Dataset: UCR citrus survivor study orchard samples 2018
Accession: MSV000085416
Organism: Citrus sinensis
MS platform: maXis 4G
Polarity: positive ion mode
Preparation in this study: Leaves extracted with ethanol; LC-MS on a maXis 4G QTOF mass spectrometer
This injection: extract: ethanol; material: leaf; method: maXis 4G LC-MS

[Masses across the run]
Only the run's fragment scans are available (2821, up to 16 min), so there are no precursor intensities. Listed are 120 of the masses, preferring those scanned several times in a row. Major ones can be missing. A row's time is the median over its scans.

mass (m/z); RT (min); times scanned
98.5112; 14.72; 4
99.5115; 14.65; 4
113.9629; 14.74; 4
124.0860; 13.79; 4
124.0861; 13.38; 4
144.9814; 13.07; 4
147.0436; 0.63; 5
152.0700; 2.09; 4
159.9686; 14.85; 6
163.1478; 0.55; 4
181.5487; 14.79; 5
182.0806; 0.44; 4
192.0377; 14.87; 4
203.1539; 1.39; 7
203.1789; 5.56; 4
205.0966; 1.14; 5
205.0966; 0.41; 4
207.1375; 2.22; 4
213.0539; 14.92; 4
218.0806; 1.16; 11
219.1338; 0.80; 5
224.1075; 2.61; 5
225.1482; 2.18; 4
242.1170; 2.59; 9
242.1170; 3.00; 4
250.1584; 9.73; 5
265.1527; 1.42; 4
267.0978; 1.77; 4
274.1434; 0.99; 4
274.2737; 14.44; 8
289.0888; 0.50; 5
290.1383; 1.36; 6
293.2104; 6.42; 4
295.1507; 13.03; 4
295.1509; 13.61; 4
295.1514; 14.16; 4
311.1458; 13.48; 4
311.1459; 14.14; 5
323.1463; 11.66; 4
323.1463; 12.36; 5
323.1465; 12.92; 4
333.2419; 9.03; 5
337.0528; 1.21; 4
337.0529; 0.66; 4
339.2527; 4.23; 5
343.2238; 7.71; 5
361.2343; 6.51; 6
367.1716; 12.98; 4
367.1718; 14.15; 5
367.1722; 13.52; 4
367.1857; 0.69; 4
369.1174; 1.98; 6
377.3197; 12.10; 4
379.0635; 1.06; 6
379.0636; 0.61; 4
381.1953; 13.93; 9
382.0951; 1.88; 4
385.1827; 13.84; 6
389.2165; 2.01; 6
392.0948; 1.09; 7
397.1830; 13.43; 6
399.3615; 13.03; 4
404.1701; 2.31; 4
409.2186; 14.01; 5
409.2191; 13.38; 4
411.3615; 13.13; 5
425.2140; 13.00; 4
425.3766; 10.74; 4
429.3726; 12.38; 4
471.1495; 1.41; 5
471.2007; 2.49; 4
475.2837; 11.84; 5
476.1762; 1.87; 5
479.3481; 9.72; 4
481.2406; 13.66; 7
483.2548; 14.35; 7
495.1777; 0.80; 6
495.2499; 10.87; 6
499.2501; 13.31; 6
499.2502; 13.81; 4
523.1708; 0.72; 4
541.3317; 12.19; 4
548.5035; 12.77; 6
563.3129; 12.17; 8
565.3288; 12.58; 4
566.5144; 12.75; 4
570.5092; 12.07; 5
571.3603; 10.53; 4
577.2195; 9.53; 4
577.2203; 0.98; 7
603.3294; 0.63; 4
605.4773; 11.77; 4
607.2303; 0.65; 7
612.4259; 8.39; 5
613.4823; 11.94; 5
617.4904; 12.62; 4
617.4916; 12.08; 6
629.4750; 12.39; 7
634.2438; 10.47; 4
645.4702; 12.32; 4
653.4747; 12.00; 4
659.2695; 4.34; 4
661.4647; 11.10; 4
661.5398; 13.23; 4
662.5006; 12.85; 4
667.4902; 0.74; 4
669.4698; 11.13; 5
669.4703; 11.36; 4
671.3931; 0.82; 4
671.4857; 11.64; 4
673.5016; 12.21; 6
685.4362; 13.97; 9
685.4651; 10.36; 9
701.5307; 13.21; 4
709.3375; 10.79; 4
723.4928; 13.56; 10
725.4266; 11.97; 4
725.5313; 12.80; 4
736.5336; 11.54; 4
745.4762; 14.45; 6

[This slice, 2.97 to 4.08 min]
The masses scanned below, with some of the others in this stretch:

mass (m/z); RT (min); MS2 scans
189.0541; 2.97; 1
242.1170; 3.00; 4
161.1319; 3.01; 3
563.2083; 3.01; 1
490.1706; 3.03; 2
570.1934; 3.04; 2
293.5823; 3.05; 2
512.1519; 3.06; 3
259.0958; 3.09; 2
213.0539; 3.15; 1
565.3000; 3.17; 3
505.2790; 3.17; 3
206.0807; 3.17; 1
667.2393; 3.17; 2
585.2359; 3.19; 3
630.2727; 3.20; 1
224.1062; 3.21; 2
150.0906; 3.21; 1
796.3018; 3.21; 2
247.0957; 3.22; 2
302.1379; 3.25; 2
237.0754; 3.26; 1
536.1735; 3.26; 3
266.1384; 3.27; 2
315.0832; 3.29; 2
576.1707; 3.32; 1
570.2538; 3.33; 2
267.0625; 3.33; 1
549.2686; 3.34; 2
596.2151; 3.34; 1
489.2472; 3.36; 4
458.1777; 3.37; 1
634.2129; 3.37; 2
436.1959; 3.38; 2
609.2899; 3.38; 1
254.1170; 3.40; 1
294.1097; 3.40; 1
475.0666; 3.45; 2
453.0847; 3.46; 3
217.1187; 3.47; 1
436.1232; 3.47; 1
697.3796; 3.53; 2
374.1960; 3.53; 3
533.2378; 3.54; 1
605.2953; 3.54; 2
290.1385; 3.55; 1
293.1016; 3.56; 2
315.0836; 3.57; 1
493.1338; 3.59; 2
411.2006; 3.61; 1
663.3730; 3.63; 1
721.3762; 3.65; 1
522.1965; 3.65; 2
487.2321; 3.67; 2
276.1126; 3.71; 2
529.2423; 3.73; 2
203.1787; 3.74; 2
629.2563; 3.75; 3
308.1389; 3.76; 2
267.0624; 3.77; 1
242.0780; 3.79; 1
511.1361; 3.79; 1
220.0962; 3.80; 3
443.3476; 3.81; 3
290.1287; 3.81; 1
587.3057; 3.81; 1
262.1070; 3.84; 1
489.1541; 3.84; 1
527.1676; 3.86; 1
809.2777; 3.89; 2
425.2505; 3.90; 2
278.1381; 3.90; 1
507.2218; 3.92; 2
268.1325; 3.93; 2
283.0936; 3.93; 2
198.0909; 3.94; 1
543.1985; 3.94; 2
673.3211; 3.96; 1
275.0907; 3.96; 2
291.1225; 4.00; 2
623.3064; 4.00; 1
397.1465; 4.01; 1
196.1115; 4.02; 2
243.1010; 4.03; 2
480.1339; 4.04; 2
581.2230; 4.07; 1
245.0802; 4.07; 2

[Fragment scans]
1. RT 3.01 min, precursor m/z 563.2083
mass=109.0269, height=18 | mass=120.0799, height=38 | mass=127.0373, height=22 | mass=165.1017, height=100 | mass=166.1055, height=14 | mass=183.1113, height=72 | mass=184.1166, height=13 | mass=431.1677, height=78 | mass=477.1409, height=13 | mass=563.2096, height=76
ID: Low-mass fragments fit 165.1017 C9H13N2O+, 120.0799 C8H10N+. Commonly read as 120.0799 (phenylalanine immonium), though other structures fit.

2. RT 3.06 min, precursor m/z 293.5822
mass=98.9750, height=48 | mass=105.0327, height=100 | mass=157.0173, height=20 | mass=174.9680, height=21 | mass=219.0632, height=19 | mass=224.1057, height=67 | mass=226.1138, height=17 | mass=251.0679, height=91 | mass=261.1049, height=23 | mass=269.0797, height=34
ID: No annotation.

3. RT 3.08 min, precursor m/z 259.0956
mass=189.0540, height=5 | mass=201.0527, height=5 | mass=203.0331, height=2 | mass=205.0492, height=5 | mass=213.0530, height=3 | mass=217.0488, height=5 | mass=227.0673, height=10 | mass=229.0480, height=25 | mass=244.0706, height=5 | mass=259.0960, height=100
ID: Ion C15H15O4+, likely [M+H]+ of C15H14O4; structure open. Class: Coumarins and derivatives.
Ranked candidates for C15H14O4 [M+H]+:
  Xanthoxyletin, COc1c2c(cc3oc(=O)ccc13)OC(C)(C)C=C2 24%
  5-Methoxyseselin, COc1cc2c(c3oc(=O)ccc13)C=CC(C)(C)O2 7%
  something else 69%
Assigned peaks:
  259.0960: C15H15O4+ (precursor)
  229.0480: C13H9O4+ (loss of C2H6)
  217.0488: C12H9O4+ (loss of C3H6)
  213.0530: C13H9O3+ (loss of C2H6O)
  205.0492: C11H9O4+ (loss of C4H6)
  203.0331: C11H7O4+ (loss of C4H8)
  201.0527: C12H9O3+ (loss of C3H6O)
  189.0540: C11H9O3+ (loss of C4H6O)

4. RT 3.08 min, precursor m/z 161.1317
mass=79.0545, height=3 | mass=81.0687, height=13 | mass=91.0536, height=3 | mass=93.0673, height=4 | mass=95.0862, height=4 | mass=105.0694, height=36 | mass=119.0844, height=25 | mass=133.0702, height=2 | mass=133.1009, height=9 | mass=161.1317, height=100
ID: Ion formula C12H17+; adduct and structure open.
Assigned peaks:
  161.1317: C12H17+ (precursor)
  133.1009: C10H13+ (loss of C2H4)
  119.0844: C9H11+ (loss of C3H6)
  105.0694: C8H9+ (loss of C4H8)
  91.0536: C7H7+ (loss of C5H10)
  81.0687: C6H9+ (loss of C6H8)
  79.0545: C6H7+ (loss of C6H10)

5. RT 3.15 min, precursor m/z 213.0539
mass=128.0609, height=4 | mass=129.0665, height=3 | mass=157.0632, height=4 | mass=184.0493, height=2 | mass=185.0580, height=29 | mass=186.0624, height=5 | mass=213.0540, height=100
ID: Ion C13H9O3+, likely [M+H]+ of C13H8O3; structure open. This scan alone may not settle the call.
Assigned peaks:
  213.0540: C13H9O3+ (precursor)
  185.0580: C12H9O2+ (loss of CO)
  157.0632: C11H9O+ (loss of C2O2)
  128.0609: C10H8+•

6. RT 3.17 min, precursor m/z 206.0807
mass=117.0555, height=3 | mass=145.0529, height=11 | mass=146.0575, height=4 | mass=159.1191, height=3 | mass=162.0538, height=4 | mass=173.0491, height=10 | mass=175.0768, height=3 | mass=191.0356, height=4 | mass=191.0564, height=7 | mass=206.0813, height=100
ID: Ion formula C11H12NO3+; adduct and structure open.

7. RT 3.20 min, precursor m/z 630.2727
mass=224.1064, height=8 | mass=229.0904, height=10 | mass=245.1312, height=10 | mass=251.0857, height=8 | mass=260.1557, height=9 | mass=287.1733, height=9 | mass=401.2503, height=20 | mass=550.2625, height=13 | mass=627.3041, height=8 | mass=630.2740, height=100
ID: Not annotated.

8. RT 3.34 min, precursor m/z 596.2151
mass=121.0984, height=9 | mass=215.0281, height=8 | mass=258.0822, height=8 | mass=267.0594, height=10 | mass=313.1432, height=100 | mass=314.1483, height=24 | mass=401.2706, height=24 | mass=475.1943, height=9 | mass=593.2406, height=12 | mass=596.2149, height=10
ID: Unknown.

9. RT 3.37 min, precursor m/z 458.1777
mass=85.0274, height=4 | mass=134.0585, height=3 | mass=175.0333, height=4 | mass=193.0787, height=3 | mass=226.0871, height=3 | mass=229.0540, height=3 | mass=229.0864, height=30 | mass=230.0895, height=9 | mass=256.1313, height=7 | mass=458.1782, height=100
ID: Ion formula C22H29NNaO8+; adduct and structure open. Another ion of the same compound would help confirm this.

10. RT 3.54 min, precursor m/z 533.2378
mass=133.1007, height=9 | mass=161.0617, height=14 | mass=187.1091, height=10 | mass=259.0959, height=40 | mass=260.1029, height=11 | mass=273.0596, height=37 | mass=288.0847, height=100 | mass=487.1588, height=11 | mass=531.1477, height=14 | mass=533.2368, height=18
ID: Best ion formula, uncertain: C29H33N4O6+.
Ranked candidates for C29H32N4O6 [M+H]+:
  COc1ccc(C2C(=C(O)c3cnn(-c4ccccc4)c3C)C(=O)C(=O)N2CCN2CCOCC2)cc1OC 14%
  COc1cccc(C2C(=C(O)c3cnn(-c4ccccc4)c3C)C(=O)C(=O)N2CCN2CCOCC2)c1OC 3%
  something else 83%
Assigned peaks:
  533.2368: C29H33N4O6+ (precursor)
  288.0847: C15H14NO5+
  273.0596: C12H9N4O4+
  133.1007: C10H13+

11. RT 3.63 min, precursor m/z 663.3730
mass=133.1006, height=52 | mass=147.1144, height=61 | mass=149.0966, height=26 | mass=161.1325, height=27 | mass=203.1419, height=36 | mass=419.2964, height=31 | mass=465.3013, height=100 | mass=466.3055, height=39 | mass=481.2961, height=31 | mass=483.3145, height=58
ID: Best ion formula, uncertain: C36H55O11+.

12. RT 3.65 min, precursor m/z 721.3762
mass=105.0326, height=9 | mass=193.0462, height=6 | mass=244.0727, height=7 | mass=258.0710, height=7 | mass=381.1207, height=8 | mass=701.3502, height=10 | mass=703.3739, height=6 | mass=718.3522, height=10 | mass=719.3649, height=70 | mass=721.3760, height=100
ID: No confident match or formula.

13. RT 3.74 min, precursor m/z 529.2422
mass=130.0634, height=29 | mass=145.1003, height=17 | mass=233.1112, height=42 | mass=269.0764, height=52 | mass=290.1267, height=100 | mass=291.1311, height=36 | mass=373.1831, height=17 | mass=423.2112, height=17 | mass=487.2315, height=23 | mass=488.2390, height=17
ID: Mass differences fit C2H2O to 487.2315. Low-mass fragments fit 145.1003 C11H13+.

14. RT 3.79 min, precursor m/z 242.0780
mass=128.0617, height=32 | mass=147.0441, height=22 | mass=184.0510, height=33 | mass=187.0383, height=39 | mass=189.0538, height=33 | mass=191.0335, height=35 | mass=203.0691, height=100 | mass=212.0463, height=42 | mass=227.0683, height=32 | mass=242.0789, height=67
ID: Best ion formula, uncertain: C12H13NNaO3+. Another ion of the same compound would help confirm this.
Assigned peaks:
  242.0789: C12H13NNaO3+ (precursor)
  203.0691: C12H11O3+ (loss of H2NNa)
  189.0538: C11H9O3+ (loss of CH4NNa)
  187.0383: C11H7O3+
  184.0510: C12H8O2+•
  147.0441: C9H7O2+ (loss of C3H6NNaO)
  128.0617: C10H8+•

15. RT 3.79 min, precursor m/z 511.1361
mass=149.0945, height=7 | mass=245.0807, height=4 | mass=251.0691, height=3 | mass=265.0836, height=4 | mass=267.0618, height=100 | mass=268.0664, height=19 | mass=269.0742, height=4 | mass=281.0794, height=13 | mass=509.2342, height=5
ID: Best ion formula, uncertain: C28H24NaO8+. Another ion of the same compound would help confirm this.
Assigned peaks:
  281.0794: C17H13O4+
  267.0618: C14H12NaO4+
  149.0945: C10H13O+

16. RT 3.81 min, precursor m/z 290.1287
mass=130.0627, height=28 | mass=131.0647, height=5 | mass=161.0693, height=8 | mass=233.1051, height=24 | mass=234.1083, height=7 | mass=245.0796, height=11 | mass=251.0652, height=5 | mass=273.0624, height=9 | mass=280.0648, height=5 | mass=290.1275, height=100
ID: Best ion formula, uncertain: C18H16N3O+. This scan alone may not settle the call.

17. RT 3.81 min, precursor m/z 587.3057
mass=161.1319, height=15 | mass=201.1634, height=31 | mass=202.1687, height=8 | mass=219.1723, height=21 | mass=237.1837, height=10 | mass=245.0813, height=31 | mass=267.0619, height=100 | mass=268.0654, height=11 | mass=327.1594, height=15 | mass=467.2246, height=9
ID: Best ion formula, uncertain: C29H47O12+. This scan alone may not settle the call. Much of the strong signal is not assigned to this ion.

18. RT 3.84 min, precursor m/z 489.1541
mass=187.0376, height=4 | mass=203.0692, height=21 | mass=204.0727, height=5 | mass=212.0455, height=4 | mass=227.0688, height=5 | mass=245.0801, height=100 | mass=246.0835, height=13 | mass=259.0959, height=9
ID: Ion formula C28H25O8+; adduct and structure open. Class: Coumarins and derivatives.
Assigned peaks:
  259.0959: C15H15O4+
  245.0801: C14H13O4+
  227.0688: C14H11O3+
  203.0692: C12H11O3+
  187.0376: C11H7O3+

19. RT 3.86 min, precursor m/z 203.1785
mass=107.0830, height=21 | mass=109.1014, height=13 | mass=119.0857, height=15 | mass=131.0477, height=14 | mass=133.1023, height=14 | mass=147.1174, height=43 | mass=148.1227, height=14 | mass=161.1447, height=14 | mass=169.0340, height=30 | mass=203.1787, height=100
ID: Best ion formula, uncertain: C15H23+.

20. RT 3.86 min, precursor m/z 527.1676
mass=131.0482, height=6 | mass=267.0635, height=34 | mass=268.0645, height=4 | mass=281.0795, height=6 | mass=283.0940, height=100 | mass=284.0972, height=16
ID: Best ion formula, uncertain: C29H28NaO8+.
Assigned peaks:
  281.0795: C17H13O4+
  267.0635: C16H11O4+
  131.0482: C9H7O+

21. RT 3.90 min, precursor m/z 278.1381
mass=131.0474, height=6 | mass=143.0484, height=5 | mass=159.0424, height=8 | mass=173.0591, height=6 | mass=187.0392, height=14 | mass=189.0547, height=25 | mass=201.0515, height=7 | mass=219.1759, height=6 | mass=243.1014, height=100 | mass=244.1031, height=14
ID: Best ion formula, uncertain: C15H20NO4+. Another ion of the same compound would help confirm this.
Assigned peaks:
  243.1014: C15H15O3+ (loss of H2O + NH3)
  189.0547: C11H9O3+ (loss of C4H11NO)
  173.0591: C11H9O2+
  159.0424: C10H7O2+
  143.0484: C10H7O+

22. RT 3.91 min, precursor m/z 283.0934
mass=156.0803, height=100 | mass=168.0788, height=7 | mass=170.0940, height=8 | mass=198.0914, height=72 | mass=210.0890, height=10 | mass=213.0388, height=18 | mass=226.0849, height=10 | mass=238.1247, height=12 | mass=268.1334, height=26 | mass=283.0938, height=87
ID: Best ion formula, uncertain: C15H16NaO4+. Another ion of the same compound would help confirm this. Much of the strong signal is not assigned to this ion.

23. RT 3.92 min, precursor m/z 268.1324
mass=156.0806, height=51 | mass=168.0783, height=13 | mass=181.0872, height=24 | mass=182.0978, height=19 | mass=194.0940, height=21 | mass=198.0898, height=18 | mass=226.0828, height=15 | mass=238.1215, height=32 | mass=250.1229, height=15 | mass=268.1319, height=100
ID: Ion C17H18NO2+, likely [M+H]+ of C17H17NO2; structure open.

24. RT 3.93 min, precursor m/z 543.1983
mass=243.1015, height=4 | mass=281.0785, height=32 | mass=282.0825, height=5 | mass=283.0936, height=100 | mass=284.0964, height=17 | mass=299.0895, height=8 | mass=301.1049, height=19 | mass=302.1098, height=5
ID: Ion formula C30H32NaO8+; adduct and structure open.
Assigned peaks:
  301.1049: C17H17O5+
  299.0895: C17H15O5+
  283.0936: C15H16NaO4+

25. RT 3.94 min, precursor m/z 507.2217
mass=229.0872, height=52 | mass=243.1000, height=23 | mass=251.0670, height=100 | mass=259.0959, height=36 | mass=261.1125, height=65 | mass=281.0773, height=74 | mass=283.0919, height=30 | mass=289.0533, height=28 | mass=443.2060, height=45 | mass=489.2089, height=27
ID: Best ion formula, uncertain: C26H35O10+. This scan alone may not settle the call.

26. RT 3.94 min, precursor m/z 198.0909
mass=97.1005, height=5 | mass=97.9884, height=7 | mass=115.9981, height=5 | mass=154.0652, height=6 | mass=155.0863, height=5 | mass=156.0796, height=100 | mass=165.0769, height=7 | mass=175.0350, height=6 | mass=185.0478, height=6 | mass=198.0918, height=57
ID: Ion C13H12NO+, likely [M+H]+ of C13H11NO; structure open.
Ranked candidates:
  1-(4H-pyrrolo[1,2-a]indol-1-yl)ethanone, CC(=O)c1ccc2n1-c1ccccc1C2 as [M+H]+ 8%
  N-(2-ethynylphenyl)-N-propa-1,2-dienylacetamide, C#Cc1ccccc1N(C=C=C)C(C)=O as [M+H]+ 5%
  3-(5-phenyl-1H-pyrrol-2-yl)propanoic acid, O=C(O)CCc1ccc(-c2ccccc2)[nH]1 as [M+H-H2O]+ 4%
  something else 83%
Assigned peaks:
  198.0918: C13H12NO+ (precursor)
  156.0796: C11H10N+ (loss of C2H2O)
  154.0652: C11H8N+ (loss of C2H4O)

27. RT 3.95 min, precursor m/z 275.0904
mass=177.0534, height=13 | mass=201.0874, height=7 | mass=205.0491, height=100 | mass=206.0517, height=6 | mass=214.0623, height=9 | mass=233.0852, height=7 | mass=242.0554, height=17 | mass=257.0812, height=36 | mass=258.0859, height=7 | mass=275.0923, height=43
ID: Best ion formula, uncertain: C15H15O5+. This scan alone may not settle the call.
Ranked candidates for C15H14O5 [M+H]+:
  Cc1cc(=O)c2c(O)c3c(cc2o1)OCC(CO)=CC3 10%
  C=C(C)C1Cc2c(cc3oc(CO)cc(=O)c3c2O)O1 10%
  Eranthin, Cc1cc(=O)c2c(O)cc3c(c2o1)CC=C(CO)CO3 7%
  something else 73%
Assigned peaks:
  275.0923: C15H15O5+ (precursor)
  242.0554: C14H10O4+•
  205.0491: C11H9O4+ (loss of C4H6O)
  177.0534: C10H9O3+ (loss of C5H6O2)

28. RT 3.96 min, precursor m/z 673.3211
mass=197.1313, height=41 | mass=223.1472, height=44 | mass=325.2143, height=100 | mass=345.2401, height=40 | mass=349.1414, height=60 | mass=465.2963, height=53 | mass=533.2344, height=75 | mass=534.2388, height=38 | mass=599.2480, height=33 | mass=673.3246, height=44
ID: Unknown.

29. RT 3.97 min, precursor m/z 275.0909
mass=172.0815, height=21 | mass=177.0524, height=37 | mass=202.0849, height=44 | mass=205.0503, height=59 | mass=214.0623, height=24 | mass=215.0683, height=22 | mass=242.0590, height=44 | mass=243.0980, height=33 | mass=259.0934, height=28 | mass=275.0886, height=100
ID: Best ion formula, uncertain: C15H15O5+. Much of the strong signal is not assigned to this ion.

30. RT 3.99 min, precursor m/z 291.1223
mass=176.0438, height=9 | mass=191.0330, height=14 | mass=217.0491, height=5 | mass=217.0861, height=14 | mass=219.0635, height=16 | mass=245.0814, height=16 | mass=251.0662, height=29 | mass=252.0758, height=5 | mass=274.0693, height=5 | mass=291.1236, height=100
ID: Mass differences fit C2H6O to 245.0814.

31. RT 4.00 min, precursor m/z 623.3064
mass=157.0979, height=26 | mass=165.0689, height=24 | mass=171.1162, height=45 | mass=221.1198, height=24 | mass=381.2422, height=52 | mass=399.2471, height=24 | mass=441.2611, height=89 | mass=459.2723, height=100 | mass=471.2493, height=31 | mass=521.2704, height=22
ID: Low-mass fragments fit 171.1162 C13H15+.

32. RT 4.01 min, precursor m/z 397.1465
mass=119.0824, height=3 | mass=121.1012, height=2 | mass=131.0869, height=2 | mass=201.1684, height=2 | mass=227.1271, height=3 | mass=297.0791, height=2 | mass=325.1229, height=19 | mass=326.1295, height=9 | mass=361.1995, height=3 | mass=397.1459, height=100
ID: Low-mass fragments fit 121.1012 C9H13+.

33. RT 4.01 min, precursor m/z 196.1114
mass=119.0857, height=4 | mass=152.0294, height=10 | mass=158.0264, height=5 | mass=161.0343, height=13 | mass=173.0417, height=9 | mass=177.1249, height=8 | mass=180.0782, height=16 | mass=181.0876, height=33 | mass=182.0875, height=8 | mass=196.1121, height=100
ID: Best ion formula, uncertain: C14H14N+.

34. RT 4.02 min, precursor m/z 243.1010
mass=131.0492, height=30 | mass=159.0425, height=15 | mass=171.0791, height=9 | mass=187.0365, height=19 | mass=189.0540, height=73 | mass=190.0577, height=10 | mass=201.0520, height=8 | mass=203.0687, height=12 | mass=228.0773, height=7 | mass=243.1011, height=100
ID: Ion formula C15H15O3+; adduct and structure open. This scan alone may not settle the call.
Ranked candidates:
  Auraptenol, C=C(C)C(O)Cc1c(OC)ccc2ccc(=O)oc12 as [M+H-H2O]+ 19%
  Micromarin F, COc1ccc2ccc(=O)oc2c1CC=C(C)CO as [M+H-H2O]+ 5%
  Meranzin, COc1ccc2ccc(=O)oc2c1CC(O)C(C)(C)O as [M+H-2H2O]+ 3%
  something else 73%
Assigned peaks:
  243.1011: C15H15O3+ (precursor)
  203.0687: C12H11O3+ (loss of C3H4)
  189.0540: C11H9O3+ (loss of C4H6)
  171.0791: C12H11O+ (loss of C3H4O2)
  159.0425: C10H7O2+ (loss of C5H8O)
  131.0492: C9H7O+

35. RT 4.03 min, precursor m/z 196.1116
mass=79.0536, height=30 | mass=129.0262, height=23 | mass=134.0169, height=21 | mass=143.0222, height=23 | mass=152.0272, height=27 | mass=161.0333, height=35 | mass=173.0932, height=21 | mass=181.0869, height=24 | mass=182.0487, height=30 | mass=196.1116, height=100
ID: Ion formula C14H14N+; adduct and structure open. This scan alone may not settle the call. Much of the strong signal is not assigned to this ion.

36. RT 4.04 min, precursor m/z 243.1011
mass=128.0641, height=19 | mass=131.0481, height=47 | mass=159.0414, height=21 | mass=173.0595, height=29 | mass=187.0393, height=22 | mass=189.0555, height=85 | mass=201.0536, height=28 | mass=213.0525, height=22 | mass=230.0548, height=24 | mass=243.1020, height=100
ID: Mass differences fit C3H6 to 201.0536, C4H8 to 187.0393.

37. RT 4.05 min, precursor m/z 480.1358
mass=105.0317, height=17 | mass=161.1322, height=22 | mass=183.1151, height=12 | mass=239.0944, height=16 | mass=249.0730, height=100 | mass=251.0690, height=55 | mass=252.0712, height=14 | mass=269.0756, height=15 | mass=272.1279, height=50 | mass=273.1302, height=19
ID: Low-mass fragments fit 161.1322 C12H17+. Tentative formulas, best first: C26H21F3N3OS+, score 0.42.

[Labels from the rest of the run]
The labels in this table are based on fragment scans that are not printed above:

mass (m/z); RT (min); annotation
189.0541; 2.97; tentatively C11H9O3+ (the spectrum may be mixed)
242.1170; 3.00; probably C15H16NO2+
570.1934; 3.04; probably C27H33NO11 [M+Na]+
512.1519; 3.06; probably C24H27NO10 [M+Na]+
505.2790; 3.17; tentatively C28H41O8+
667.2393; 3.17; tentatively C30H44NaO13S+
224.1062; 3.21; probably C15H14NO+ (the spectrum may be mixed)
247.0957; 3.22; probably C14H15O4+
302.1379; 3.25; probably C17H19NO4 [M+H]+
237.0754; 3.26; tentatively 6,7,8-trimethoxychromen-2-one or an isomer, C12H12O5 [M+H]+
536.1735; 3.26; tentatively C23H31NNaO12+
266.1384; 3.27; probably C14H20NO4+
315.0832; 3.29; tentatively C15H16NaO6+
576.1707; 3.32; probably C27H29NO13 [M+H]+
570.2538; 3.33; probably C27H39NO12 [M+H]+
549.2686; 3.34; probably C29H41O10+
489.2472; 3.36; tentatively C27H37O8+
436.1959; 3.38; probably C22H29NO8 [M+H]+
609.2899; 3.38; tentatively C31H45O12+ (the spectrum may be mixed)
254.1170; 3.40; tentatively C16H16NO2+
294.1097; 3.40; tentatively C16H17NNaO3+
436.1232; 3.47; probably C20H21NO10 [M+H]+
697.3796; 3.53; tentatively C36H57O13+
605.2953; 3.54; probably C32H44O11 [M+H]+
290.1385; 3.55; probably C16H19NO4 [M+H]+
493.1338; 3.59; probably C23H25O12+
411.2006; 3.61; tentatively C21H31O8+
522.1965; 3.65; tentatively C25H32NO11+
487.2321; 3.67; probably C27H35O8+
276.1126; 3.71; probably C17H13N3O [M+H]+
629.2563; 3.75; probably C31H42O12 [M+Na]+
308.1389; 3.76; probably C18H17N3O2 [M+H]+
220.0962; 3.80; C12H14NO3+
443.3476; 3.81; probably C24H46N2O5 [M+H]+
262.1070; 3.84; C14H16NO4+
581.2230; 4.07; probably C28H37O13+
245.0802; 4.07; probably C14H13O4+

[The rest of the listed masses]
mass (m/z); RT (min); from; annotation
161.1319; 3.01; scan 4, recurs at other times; C12H17+ (perhaps background, or a peak's tail)
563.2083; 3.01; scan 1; unknown
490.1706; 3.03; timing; probably [M+H]+ of the molecule that gives 512.1519 (C24H27NO10)
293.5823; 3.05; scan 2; unknown
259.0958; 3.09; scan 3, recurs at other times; probably C15H14O4 [M+H]+ (perhaps background, or a peak's tail)
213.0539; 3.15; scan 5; probably C13H8O3 [M+H]+
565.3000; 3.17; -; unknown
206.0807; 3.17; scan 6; probably C11H12NO3+
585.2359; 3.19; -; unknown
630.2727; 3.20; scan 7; unknown
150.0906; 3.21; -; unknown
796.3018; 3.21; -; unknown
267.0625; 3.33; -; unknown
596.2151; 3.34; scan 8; unknown
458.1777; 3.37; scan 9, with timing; probably [M+Na]+ of the molecule that gives 436.1959 (C22H29NO8)
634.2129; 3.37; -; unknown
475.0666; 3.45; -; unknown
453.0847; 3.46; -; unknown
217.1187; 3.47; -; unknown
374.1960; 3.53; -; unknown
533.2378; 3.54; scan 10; tentatively C29H33N4O6+
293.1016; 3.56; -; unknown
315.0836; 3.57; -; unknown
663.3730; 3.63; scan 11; tentatively C36H55O11+
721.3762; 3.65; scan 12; unknown
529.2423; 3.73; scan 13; unknown
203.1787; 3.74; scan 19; tentatively C15H23+
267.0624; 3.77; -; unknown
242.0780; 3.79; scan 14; tentatively C12H13NNaO3+
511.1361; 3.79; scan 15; tentatively C28H24NaO8+
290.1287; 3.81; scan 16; tentatively C18H16N3O+
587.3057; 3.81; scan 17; tentatively C29H47O12+ (the spectrum may be mixed)
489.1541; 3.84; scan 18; C28H25O8+
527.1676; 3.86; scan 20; tentatively C29H28NaO8+
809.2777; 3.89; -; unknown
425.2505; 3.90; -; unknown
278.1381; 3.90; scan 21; tentatively C15H20NO4+
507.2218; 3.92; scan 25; tentatively C26H35O10+
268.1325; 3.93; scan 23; probably C17H17NO2 [M+H]+
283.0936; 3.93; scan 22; tentatively C15H16NaO4+ (the spectrum may be mixed)
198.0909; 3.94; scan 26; probably C13H11NO [M+H]+
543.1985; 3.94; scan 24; C30H32NaO8+
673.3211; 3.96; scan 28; unknown
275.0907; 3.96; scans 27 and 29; tentatively C15H15O5+
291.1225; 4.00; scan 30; unknown
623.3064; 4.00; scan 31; unknown
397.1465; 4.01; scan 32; unknown
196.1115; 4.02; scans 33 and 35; tentatively C14H14N+
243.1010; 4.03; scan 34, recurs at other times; probably C15H15O3+ (perhaps background, or a peak's tail)
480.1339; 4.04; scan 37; unknown

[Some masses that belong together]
- At 3.06 min, 2 masses probably come from one molecule, C24H27NO10: 512.1519 [M+Na]+ and 490.1706 [M+H]+.
- At 3.38 min, 2 masses probably come from one molecule, C22H29NO8: 436.1959 [M+H]+ and 458.1777 [M+Na]+.